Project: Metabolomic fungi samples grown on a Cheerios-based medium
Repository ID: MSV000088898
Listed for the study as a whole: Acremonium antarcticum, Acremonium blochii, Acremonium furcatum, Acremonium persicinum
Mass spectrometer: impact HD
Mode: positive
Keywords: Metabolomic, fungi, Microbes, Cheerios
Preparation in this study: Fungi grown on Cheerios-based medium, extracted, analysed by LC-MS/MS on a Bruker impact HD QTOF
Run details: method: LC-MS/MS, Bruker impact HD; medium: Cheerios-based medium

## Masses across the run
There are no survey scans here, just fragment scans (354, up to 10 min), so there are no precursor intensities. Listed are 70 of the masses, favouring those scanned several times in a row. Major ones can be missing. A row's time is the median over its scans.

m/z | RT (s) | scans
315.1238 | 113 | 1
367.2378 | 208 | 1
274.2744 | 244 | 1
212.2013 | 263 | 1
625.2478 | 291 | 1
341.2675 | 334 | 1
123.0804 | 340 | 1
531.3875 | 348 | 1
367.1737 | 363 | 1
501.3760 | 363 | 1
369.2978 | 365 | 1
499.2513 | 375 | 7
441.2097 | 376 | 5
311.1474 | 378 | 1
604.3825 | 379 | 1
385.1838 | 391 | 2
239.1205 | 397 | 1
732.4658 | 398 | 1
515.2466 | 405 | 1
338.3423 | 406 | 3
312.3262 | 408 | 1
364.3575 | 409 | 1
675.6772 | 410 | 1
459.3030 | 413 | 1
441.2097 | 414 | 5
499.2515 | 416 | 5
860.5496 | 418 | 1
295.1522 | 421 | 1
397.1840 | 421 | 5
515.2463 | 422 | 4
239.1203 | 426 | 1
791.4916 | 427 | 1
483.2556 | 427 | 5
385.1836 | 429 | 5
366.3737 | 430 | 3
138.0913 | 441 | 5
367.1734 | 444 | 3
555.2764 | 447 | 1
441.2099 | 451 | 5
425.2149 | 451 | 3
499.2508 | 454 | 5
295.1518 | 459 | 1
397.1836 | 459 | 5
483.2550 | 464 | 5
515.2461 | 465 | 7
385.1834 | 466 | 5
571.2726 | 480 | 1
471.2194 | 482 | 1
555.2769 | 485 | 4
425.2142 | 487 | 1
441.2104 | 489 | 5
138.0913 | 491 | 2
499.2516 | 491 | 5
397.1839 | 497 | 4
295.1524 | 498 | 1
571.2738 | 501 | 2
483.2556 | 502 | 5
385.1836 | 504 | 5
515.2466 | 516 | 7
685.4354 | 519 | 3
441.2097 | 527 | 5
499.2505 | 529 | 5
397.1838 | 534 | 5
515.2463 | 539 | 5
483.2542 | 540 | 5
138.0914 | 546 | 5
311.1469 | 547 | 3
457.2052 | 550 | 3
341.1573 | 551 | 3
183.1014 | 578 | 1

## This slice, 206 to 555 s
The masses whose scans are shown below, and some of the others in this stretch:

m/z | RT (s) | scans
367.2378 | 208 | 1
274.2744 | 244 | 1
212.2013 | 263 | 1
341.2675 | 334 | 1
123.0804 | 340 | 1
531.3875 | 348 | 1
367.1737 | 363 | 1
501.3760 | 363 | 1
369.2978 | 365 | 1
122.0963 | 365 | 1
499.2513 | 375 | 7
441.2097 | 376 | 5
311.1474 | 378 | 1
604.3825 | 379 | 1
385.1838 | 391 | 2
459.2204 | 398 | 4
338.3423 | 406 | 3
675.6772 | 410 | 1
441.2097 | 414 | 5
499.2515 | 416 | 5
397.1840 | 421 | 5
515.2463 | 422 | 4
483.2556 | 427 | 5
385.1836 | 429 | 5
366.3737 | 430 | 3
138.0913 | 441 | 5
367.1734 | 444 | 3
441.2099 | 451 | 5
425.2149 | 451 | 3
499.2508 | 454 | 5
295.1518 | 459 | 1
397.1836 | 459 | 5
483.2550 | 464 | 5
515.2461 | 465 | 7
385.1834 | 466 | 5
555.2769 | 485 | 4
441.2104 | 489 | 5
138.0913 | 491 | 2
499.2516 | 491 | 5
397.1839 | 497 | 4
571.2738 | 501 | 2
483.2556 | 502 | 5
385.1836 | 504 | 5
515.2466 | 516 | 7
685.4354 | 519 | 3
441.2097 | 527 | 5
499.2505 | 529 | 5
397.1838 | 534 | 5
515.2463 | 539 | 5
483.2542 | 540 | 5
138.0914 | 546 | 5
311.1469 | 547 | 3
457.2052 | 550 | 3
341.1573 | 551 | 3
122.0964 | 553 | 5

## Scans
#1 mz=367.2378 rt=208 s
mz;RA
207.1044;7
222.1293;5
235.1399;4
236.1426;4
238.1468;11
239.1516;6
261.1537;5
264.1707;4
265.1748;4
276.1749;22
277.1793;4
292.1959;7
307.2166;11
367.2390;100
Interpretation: The ion is C23H31N2O2+. A better scan would help confirm this.

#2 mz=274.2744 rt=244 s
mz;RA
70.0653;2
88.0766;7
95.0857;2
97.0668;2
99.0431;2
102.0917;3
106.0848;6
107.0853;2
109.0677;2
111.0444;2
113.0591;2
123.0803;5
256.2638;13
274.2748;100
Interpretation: The ion is C16H36NO2+. Confidence 1.00.
Peak formulas, by exact mass: 95.0857 C7H11+; 256.2638 C16H34NO+; 274.2748 precursor

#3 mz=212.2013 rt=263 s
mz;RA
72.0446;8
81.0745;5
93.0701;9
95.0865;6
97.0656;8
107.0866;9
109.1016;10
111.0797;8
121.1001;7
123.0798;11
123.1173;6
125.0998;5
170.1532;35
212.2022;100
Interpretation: Likely formula C13H25NO ([M+H]+, ion C13H26NO+). Confidence 0.87.
Peak formulas, by exact mass: 72.0446 C3H6NO+; 93.0701 C7H9+; 95.0865 C7H11+; 97.0656 C6H9O+; 107.0866 C8H11+; 109.1016 C8H13+; 111.0797 C7H11O+; 123.1173 C9H15+; 170.1532 C10H20NO+; 212.2022 precursor
Possible structures for C13H25NO [M+H]+ (probability): N-Ethyl-4-menthane-3-carboxamide, CCNC(=O)C1CC(C)CCC1C(C)C 29%; something else 71%

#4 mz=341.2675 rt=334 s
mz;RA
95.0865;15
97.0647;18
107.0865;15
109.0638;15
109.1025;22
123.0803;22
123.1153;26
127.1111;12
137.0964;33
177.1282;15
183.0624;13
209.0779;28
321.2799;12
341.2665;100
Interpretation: Best ion formula, uncertain: C20H37O4+. Confidence 0.59.
Peak formulas, by exact mass: 95.0865 C7H11+; 97.0647 C6H9O+; 107.0865 C8H11+; 109.0638 C7H9O+; 123.1153 C9H15+; 127.1111 C8H15O+; 137.0964 C9H13O+; 177.1282 C12H17O+; 341.2665 precursor

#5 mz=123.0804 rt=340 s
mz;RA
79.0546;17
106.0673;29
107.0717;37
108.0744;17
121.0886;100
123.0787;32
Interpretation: Likely formula C8H10O ([M+H]+, ion C8H11O+).

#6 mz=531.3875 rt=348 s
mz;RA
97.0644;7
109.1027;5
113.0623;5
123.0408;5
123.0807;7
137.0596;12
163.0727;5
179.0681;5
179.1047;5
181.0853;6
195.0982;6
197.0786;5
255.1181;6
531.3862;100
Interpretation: Candidate ion formulas, none certain: C27H56NaO8+, score 0.08.

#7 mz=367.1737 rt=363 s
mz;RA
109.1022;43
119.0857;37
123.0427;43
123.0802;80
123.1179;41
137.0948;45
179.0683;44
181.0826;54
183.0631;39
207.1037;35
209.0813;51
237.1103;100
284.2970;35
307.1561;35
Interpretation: Best ion formula, uncertain: C19H27O7+. A better scan would help confirm this. Confidence 0.81.
Peak formulas, by exact mass: 109.1022 C8H13+; 119.0857 C9H11+; 123.1179 C9H15+; 137.0948 C9H13O+

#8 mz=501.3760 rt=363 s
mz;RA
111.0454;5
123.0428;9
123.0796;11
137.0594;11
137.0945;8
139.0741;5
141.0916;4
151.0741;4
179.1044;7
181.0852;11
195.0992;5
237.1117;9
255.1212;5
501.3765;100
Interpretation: Low-mass fragments fit 141.0916 C8H13O2+.

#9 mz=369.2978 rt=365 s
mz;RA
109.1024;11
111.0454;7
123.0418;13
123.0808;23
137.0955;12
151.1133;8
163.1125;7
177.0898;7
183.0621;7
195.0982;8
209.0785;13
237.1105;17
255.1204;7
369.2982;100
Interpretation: Best ion formula, uncertain: C22H41O4+. A better scan would help confirm this.

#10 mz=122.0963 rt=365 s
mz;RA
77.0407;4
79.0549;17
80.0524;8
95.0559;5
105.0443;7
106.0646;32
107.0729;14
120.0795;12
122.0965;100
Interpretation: Likely formula C8H11N ([M+H]+, ion C8H12N+). Confidence 0.88.
Peak formulas, by exact mass: 79.0549 C6H7+; 106.0646 C7H8N+
Possible structures for C8H11N [M+H]+ (probability): 2,4,6-Trimethylpyridine, Cc1cc(C)nc(C)c1 21%; 3,5-Xylidine, Cc1cc(C)cc(N)c1 4%; 2,3-Xylidine, Cc1cccc(N)c1C 3%; 2,4-Dimethylaniline, Cc1ccc(N)c(C)c1 3%; something else 69%

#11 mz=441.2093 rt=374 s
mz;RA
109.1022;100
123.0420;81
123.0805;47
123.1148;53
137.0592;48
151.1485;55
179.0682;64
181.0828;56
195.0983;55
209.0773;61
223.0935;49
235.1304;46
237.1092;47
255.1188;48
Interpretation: Likely formula C20H34O9 ([M+Na]+, ion C20H34NaO9+). A better scan would help confirm this. Confidence 0.81.
Peak formulas, by exact mass: 109.1022 C8H13+; 151.1485 C11H19+

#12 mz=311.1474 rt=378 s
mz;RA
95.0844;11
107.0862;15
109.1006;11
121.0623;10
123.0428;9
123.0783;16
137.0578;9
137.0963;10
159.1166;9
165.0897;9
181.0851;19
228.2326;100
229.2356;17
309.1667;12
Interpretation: Best ion formula, uncertain: C14H24NaO6+. A better scan would help confirm this. Some main peaks are unassigned, so the spectrum may be mixed.

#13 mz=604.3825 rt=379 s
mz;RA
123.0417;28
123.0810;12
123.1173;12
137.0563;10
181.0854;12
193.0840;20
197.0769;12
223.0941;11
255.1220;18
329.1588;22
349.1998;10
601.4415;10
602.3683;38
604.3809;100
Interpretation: Low-mass fragments fit 123.1173 C9H15+. Candidate ion formulas, none certain: C32H55NNaO8+, score 0.13.

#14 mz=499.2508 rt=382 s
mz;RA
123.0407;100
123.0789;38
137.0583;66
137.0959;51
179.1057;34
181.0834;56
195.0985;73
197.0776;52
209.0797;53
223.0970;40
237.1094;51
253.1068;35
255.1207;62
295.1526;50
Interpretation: No annotation.

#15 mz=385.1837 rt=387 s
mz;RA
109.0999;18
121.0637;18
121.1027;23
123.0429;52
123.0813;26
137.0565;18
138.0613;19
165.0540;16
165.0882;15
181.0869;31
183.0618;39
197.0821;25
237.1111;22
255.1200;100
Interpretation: Likely formula C19H28O8 ([M+H]+, ion C19H29O8+). A better scan would help confirm this. Confidence 0.71.
Peak formulas, by exact mass: 109.0999 C8H13+

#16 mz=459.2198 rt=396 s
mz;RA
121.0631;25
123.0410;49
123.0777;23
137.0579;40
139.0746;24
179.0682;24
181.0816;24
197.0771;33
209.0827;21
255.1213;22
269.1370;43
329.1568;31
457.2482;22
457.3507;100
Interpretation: Best ion formula, uncertain: C20H36NaO10+. Another ion of the same compound would help confirm this. Confidence 0.86.
Peak formulas, by exact mass: 139.0746 C8H11O2+

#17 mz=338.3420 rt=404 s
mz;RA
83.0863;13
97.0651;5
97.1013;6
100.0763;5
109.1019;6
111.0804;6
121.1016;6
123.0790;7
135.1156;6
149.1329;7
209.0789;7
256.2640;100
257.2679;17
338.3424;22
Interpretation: Likely formula C22H43NO ([M+H]+, ion C22H44NO+). Confidence 0.91.
Peak formulas, by exact mass: 83.0863 C6H11+; 97.0651 C6H9O+; 97.1013 C7H13+; 100.0763 C5H10NO+; 109.1019 C8H13+; 111.0804 C7H11O+; 121.1016 C9H13+; 135.1156 C10H15+; 149.1329 C11H17+; 256.2640 C16H34NO+; 338.3424 precursor
Possible structures for C22H43NO [M+H]+ (probability): N-cyclohexylhexadecanamide, CCCCCCCCCCCCCCCC(=O)NC1CCCCC1 21%; something else 79%

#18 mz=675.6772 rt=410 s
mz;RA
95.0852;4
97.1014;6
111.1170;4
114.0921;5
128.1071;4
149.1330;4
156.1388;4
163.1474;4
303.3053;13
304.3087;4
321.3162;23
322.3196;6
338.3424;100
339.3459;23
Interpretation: Elutes with scan 17, and the two masses fit one molecule, C22H43NO, as [M+H]+ there and [2M+H]+ here. The ion is then C44H87N2O2+.
Peak formulas, by exact mass: 97.1014 C7H13+; 111.1170 C8H15+; 114.0921 C6H12NO+; 128.1071 C7H14NO+; 149.1330 C11H17+; 156.1388 C9H18NO+; 163.1474 C12H19+; 303.3053 C22H39+; 321.3162 C22H41O+; 338.3424 C22H44NO+

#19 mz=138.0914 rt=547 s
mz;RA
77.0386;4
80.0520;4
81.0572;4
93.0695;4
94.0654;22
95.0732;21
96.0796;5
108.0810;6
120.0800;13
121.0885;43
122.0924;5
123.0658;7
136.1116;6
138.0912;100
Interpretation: Likely formula C8H11NO ([M+H]+, ion C8H12NO+). Confidence 0.91.
Peak formulas, by exact mass: 77.0386 C6H5+; 93.0695 C7H9+; 94.0654 C6H8N+; 108.0810 C7H10N+; 120.0800 C8H10N+; 138.0912 precursor

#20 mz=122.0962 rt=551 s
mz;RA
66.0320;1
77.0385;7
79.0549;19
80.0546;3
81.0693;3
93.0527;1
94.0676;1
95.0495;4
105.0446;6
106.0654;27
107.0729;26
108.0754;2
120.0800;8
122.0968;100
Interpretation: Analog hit: 3,5-Dimethylpyridine | Cc1cncc(C)c1 | [M+H]+ | delta +14.0157 | +CH2. 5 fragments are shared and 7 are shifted. That gives C8H11N ([M+H]+). Likely change: one more CH2 (methylated form or homolog). Treat the relationship as a lead only.
Peak formulas, by exact mass: 77.0385 C6H5+; 79.0549 C6H7+; 81.0693 C6H9+; 106.0654 C7H8N+

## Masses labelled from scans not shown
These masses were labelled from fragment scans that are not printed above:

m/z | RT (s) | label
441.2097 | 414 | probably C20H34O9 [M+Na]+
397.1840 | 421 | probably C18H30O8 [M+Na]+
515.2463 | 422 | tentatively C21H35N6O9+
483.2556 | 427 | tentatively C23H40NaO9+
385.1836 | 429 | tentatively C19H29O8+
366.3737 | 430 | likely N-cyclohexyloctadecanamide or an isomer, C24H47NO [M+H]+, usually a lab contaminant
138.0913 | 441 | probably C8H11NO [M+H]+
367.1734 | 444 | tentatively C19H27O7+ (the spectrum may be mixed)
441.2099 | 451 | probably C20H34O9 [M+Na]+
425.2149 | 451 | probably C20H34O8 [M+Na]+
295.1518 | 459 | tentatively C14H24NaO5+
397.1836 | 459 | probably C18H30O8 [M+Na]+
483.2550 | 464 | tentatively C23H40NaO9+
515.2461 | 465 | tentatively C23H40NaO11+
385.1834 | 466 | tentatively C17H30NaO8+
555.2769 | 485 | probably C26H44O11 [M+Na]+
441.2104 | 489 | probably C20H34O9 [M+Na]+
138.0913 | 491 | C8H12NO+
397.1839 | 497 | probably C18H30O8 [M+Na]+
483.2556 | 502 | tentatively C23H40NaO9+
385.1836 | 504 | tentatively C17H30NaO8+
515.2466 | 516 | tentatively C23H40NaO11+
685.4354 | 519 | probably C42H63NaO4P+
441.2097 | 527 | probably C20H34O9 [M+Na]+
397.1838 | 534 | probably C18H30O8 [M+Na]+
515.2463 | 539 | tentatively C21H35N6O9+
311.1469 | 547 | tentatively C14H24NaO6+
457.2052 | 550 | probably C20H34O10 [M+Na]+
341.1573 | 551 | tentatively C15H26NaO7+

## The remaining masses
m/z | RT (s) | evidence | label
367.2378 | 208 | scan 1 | probably C23H31N2O2+
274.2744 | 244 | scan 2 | C16H36NO2+
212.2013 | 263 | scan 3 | probably C13H25NO [M+H]+
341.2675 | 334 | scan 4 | tentatively C20H37O4+
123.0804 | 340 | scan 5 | probably C8H10O [M+H]+
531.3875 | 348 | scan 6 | not assigned
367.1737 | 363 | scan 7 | tentatively C19H27O7+
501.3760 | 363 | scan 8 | not assigned
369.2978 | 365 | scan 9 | tentatively C22H41O4+
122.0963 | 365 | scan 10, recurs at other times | probably C8H11N [M+H]+ (perhaps background, or a peak's tail)
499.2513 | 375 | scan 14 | not assigned
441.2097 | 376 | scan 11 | probably C20H34O9 [M+Na]+
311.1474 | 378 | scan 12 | tentatively C14H24NaO6+ (the spectrum may be mixed)
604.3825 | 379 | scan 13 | not assigned
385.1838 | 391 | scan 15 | probably C19H28O8 [M+H]+
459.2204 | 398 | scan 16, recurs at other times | tentatively C20H36NaO10+ (perhaps background, or a peak's tail)
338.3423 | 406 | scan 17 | probably C22H43NO [M+H]+
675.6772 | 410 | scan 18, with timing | probably [2M+H]+ of the molecule that gives 338.3423 (C22H43NO)
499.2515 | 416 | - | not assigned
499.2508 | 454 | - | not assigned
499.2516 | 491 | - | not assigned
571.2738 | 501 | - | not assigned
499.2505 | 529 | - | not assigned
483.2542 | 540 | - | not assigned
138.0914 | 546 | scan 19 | probably C8H11NO [M+H]+
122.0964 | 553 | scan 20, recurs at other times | probably C8H11N [M+H]+ (perhaps background, or a peak's tail)

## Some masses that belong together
- At 406 s, 2 masses probably come from one molecule, C22H43NO: 338.3423 [M+H]+ and 675.6772 [2M+H]+.